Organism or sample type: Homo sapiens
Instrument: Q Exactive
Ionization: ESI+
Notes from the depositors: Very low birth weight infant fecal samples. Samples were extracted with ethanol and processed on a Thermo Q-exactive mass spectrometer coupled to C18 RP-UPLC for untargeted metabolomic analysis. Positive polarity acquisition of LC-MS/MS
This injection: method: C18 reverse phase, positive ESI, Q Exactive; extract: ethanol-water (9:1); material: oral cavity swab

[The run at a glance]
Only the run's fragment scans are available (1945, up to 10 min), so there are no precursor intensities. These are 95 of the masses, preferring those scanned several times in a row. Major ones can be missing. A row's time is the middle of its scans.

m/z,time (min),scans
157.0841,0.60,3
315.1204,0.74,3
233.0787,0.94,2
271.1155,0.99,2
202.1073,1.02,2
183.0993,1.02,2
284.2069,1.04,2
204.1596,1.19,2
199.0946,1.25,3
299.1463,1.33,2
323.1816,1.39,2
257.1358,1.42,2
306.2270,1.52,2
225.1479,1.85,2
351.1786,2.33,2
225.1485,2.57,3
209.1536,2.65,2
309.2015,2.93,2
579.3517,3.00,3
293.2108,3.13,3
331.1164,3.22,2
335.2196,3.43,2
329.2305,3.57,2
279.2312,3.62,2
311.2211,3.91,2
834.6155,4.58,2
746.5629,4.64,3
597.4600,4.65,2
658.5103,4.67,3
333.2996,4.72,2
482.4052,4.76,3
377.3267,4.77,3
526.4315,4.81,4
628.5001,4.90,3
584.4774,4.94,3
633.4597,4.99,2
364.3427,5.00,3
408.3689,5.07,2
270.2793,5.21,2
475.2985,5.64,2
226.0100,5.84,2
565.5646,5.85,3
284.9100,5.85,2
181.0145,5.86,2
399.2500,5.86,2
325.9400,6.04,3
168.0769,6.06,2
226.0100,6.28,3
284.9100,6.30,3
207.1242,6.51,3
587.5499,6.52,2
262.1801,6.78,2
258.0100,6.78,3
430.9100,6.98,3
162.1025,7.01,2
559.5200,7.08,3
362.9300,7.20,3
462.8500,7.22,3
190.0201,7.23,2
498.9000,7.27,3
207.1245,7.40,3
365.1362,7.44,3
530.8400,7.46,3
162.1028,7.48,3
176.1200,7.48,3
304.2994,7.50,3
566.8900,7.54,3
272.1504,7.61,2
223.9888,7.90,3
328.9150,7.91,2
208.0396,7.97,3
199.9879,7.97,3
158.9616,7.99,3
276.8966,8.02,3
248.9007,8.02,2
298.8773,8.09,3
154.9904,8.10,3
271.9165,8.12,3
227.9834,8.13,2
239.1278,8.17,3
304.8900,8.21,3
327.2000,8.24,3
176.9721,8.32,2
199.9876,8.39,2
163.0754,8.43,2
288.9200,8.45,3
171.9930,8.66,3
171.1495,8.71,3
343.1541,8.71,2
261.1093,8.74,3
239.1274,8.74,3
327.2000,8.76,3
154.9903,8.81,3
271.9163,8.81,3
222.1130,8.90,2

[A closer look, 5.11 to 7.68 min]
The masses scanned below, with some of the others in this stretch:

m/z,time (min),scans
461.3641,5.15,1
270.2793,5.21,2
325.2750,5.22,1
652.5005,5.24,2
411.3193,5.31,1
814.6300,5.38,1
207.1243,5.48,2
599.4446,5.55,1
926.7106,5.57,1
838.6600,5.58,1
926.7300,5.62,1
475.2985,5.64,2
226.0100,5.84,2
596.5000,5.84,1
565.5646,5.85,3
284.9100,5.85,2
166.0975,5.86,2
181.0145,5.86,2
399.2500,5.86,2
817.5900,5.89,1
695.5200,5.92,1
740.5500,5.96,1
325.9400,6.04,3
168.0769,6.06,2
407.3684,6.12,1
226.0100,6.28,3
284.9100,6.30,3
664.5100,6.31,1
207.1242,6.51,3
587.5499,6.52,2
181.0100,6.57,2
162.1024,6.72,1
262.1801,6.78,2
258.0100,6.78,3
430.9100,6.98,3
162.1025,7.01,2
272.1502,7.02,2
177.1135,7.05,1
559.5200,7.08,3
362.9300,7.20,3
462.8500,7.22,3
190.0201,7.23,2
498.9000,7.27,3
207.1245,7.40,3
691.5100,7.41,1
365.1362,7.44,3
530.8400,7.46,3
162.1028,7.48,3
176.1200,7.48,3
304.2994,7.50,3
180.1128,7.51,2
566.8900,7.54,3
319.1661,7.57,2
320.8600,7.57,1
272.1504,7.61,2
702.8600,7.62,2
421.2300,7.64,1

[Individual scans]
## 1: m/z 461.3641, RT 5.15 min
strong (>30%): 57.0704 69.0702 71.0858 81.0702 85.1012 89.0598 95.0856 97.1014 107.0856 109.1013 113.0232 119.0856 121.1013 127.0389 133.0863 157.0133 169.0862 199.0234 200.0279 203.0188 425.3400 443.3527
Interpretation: Tentative composition C29H49O4+. This scan alone may not settle the call. Estimated probability 0.83.

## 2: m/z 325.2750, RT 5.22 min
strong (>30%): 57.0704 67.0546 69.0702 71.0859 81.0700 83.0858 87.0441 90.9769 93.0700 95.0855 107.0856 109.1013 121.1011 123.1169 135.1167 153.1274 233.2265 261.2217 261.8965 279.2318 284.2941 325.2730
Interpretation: Fragment formulas: 279.2318 C18H31O2+, 121.1011 C9H13+, 95.0855 C7H11+, 69.0702 C5H9+. Ion C20H37O3+, likely [M+H]+ of C20H36O3; structure open. Estimated probability 0.92.

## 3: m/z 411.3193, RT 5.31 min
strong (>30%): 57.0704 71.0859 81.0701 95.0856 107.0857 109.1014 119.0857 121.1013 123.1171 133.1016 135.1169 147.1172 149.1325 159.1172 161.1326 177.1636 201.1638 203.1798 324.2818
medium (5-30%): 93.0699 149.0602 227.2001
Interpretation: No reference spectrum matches. Ranked ion formulas (unconfirmed): C23H43N2O4+, score 0.14. Small ions: 135.1169 C10H15+, 121.1013 C9H13+, 109.1014 C8H13+, 107.0857 C8H11+, 95.0856 C7H11+.

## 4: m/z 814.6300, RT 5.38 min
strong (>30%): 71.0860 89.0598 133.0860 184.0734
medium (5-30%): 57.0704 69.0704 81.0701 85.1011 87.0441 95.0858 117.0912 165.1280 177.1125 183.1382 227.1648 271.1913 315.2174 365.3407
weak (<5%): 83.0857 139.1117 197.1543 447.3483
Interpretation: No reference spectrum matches. No formula scored well. Small ions: 89.0598 C4H9O2+, 87.0441 C4H7O2+, 85.1011 C6H13+, 71.0860 C5H11+, 57.0704 C4H9+. Possible markers: 89.0598 (polyethylene glycol unit).

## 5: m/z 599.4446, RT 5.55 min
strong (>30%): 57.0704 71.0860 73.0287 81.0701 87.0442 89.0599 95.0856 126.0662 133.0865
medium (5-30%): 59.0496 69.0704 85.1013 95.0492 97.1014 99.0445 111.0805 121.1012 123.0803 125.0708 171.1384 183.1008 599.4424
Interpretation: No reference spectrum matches. No formula scored well. Small ions: 95.0856 C7H11+, 89.0599 C4H9O2+, 73.0287 C3H5O2+, 71.0860 C5H11+, 57.0704 C4H9+. Possible markers: 89.0599 (polyethylene glycol unit).

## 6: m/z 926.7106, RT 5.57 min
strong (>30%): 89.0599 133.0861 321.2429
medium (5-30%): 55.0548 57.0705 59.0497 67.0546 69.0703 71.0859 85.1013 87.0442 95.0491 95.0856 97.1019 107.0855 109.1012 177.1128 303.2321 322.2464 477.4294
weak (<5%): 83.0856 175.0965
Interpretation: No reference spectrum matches. No formula scored well. Small ions: 89.0599 C4H9O2+, 87.0442 C4H7O2+, 71.0859 C5H11+, 59.0497 C3H7O+, 57.0705 C4H9+. Possible markers: 89.0599 (polyethylene glycol unit).

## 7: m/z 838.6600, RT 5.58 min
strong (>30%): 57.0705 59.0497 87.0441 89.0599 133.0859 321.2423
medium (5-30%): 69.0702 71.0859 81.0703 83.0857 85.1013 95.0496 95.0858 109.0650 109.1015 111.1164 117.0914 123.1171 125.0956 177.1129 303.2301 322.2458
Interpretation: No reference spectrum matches. No formula scored well. Small ions: 89.0599 C4H9O2+, 87.0441 C4H7O2+, 71.0859 C5H11+, 59.0497 C3H7O+, 57.0705 C4H9+. Possible markers: 89.0599 (polyethylene glycol unit).

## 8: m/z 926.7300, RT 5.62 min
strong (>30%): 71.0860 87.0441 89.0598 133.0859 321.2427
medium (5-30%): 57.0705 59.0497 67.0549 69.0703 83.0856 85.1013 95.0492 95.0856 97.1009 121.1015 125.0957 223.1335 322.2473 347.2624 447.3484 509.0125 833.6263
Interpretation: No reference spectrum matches. No formula scored well. Small ions: 89.0598 C4H9O2+, 87.0441 C4H7O2+, 85.1013 C6H13+, 71.0860 C5H11+, 57.0705 C4H9+. Possible markers: 89.0598 (polyethylene glycol unit).

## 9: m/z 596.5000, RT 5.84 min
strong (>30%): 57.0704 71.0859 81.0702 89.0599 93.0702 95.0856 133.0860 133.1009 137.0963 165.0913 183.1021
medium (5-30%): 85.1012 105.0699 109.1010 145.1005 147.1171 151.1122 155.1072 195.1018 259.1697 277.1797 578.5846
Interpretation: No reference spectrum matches. No formula scored well. Small ions: 133.1009 C10H13+, 95.0856 C7H11+, 89.0599 C4H9O2+, 71.0859 C5H11+, 57.0704 C4H9+. Possible markers: 89.0599 (polyethylene glycol unit).

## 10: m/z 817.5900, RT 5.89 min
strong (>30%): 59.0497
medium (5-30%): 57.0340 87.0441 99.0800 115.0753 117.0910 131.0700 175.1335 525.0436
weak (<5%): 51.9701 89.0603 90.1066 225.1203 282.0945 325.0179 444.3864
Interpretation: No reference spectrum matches. No formula scored well. Small ions: 87.0441 C4H7O2+, 59.0497 C3H7O+, 57.0340 C3H5O+.

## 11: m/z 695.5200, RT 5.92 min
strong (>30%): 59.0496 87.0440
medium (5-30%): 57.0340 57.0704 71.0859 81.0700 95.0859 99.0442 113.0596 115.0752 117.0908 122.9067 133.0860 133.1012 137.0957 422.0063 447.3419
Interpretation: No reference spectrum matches. Ranked ion formulas (unconfirmed): C39H71N2O8+, score 0.14. Small ions: 133.1012 C10H13+, 87.0440 C4H7O2+, 71.0859 C5H11+, 59.0496 C3H7O+, 57.0340 C3H5O+.

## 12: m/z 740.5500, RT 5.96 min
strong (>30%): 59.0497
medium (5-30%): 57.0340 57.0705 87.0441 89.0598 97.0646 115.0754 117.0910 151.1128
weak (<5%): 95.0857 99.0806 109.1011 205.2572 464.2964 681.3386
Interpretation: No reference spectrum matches. Ranked ion formulas (unconfirmed): C38H78NO12+, score 0.22. Small ions: 89.0598 C4H9O2+, 87.0441 C4H7O2+, 59.0497 C3H7O+, 57.0705 C4H9+, 57.0340 C3H5O+.

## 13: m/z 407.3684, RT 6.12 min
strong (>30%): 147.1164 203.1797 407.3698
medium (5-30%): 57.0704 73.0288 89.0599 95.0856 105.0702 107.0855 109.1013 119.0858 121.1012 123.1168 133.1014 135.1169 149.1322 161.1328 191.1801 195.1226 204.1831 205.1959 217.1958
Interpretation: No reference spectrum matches. Ranked ion formulas (unconfirmed): C30H47+, score 0.50. Small ions: 161.1328 C12H17+, 121.1012 C9H13+, 109.1013 C8H13+, 95.0856 C7H11+, 89.0599 C4H9O2+. Possible markers: 89.0599 (polyethylene glycol unit).

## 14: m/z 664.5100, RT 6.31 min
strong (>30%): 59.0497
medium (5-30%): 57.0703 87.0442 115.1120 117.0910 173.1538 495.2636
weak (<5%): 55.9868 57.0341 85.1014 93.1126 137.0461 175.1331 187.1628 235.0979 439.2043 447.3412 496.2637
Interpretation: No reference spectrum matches. Ranked ion formulas (unconfirmed): C39H70NO7+, score 0.14. Small ions: 87.0442 C4H7O2+, 59.0497 C3H7O+, 57.0703 C4H9+.

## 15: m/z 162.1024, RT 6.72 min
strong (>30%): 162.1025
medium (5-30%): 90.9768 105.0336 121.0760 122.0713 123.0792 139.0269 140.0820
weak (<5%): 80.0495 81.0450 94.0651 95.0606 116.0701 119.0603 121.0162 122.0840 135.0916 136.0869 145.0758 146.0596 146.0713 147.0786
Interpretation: Ion formula C9H12N3+; adduct and structure open.

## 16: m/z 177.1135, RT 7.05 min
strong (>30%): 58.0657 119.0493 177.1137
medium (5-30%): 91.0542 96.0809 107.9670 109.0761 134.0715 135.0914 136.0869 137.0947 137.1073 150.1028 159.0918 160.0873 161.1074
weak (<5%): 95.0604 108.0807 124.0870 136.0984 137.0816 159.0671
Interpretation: Assigned ions: 137.1073 C8H13N2+, 136.0869 C7H10N3+, 135.0914 C8H11N2+, 109.0761 C6H9N2+, 91.0542 C7H7+, 58.0657 C3H8N+. Ion formula C9H13N4+; adduct and structure open.

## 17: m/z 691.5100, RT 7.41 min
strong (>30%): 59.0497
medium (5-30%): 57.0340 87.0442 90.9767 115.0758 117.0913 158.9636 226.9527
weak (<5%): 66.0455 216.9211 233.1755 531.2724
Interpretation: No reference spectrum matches. No formula scored well. Small ions: 87.0442 C4H7O2+, 59.0497 C3H7O+, 57.0340 C3H5O+.

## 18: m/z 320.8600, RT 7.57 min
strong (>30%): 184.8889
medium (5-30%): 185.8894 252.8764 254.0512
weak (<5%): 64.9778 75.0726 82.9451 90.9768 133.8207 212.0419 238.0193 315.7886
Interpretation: Likely inorganic or metal-containing ion. Estimated probability 0.80.

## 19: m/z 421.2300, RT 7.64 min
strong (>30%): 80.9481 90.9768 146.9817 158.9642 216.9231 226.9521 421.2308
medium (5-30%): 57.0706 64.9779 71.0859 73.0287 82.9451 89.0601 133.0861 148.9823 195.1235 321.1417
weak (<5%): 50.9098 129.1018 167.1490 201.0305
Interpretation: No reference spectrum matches. No formula scored well. Small ions: 89.0601 C4H9O2+, 73.0287 C3H5O2+, 71.0859 C5H11+, 57.0706 C4H9+. Possible markers: 89.0601 (polyethylene glycol unit).

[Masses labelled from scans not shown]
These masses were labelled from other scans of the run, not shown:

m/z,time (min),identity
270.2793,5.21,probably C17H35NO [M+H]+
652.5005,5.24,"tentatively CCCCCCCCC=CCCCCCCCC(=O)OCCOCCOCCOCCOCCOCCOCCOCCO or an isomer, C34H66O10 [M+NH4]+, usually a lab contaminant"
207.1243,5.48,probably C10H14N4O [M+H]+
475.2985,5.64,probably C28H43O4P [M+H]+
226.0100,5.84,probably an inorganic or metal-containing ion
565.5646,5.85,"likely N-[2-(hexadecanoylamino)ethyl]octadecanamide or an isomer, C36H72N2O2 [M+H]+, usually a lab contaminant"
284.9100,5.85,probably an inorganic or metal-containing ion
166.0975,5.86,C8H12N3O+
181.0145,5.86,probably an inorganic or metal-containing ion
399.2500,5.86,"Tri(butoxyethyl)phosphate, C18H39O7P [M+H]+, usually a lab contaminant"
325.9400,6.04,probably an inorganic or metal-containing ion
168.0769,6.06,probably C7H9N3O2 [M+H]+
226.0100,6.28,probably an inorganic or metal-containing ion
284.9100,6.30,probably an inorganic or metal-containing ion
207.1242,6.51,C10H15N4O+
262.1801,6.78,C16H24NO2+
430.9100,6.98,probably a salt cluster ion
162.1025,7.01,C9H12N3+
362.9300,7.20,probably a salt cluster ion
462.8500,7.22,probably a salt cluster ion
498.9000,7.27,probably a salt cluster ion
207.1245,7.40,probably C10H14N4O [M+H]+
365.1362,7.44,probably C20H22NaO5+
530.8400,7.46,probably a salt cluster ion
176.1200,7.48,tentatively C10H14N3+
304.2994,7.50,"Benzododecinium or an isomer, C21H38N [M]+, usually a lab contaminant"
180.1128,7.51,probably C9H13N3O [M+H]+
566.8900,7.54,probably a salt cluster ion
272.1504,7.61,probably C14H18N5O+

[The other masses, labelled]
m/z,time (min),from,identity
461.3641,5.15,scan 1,tentatively C29H49O4+
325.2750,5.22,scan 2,probably C20H36O3 [M+H]+
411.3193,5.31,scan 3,unlabelled
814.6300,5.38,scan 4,unlabelled
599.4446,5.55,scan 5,unlabelled
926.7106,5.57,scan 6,unlabelled
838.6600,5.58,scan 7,unlabelled
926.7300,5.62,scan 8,unlabelled
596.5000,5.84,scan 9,unlabelled
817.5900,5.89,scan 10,unlabelled
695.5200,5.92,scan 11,unlabelled
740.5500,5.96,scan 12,unlabelled
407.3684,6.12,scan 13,unlabelled
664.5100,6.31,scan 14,unlabelled
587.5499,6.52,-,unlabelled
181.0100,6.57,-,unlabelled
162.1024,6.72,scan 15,probably C9H12N3+
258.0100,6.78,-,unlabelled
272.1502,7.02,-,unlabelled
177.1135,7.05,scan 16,probably C9H13N4+
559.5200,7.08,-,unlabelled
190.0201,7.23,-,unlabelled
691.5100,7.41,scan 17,unlabelled
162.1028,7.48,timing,probably [M+H-H2O]+ of the molecule that gives 180.1128 (C9H13N3O)
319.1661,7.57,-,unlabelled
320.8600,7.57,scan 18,probably an inorganic or metal-containing ion
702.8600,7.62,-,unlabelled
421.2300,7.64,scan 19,unlabelled

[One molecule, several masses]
- At 7.51 min, 2 masses probably come from one molecule, C9H13N3O: 180.1128 [M+H]+ and 162.1028 [M+H-H2O]+.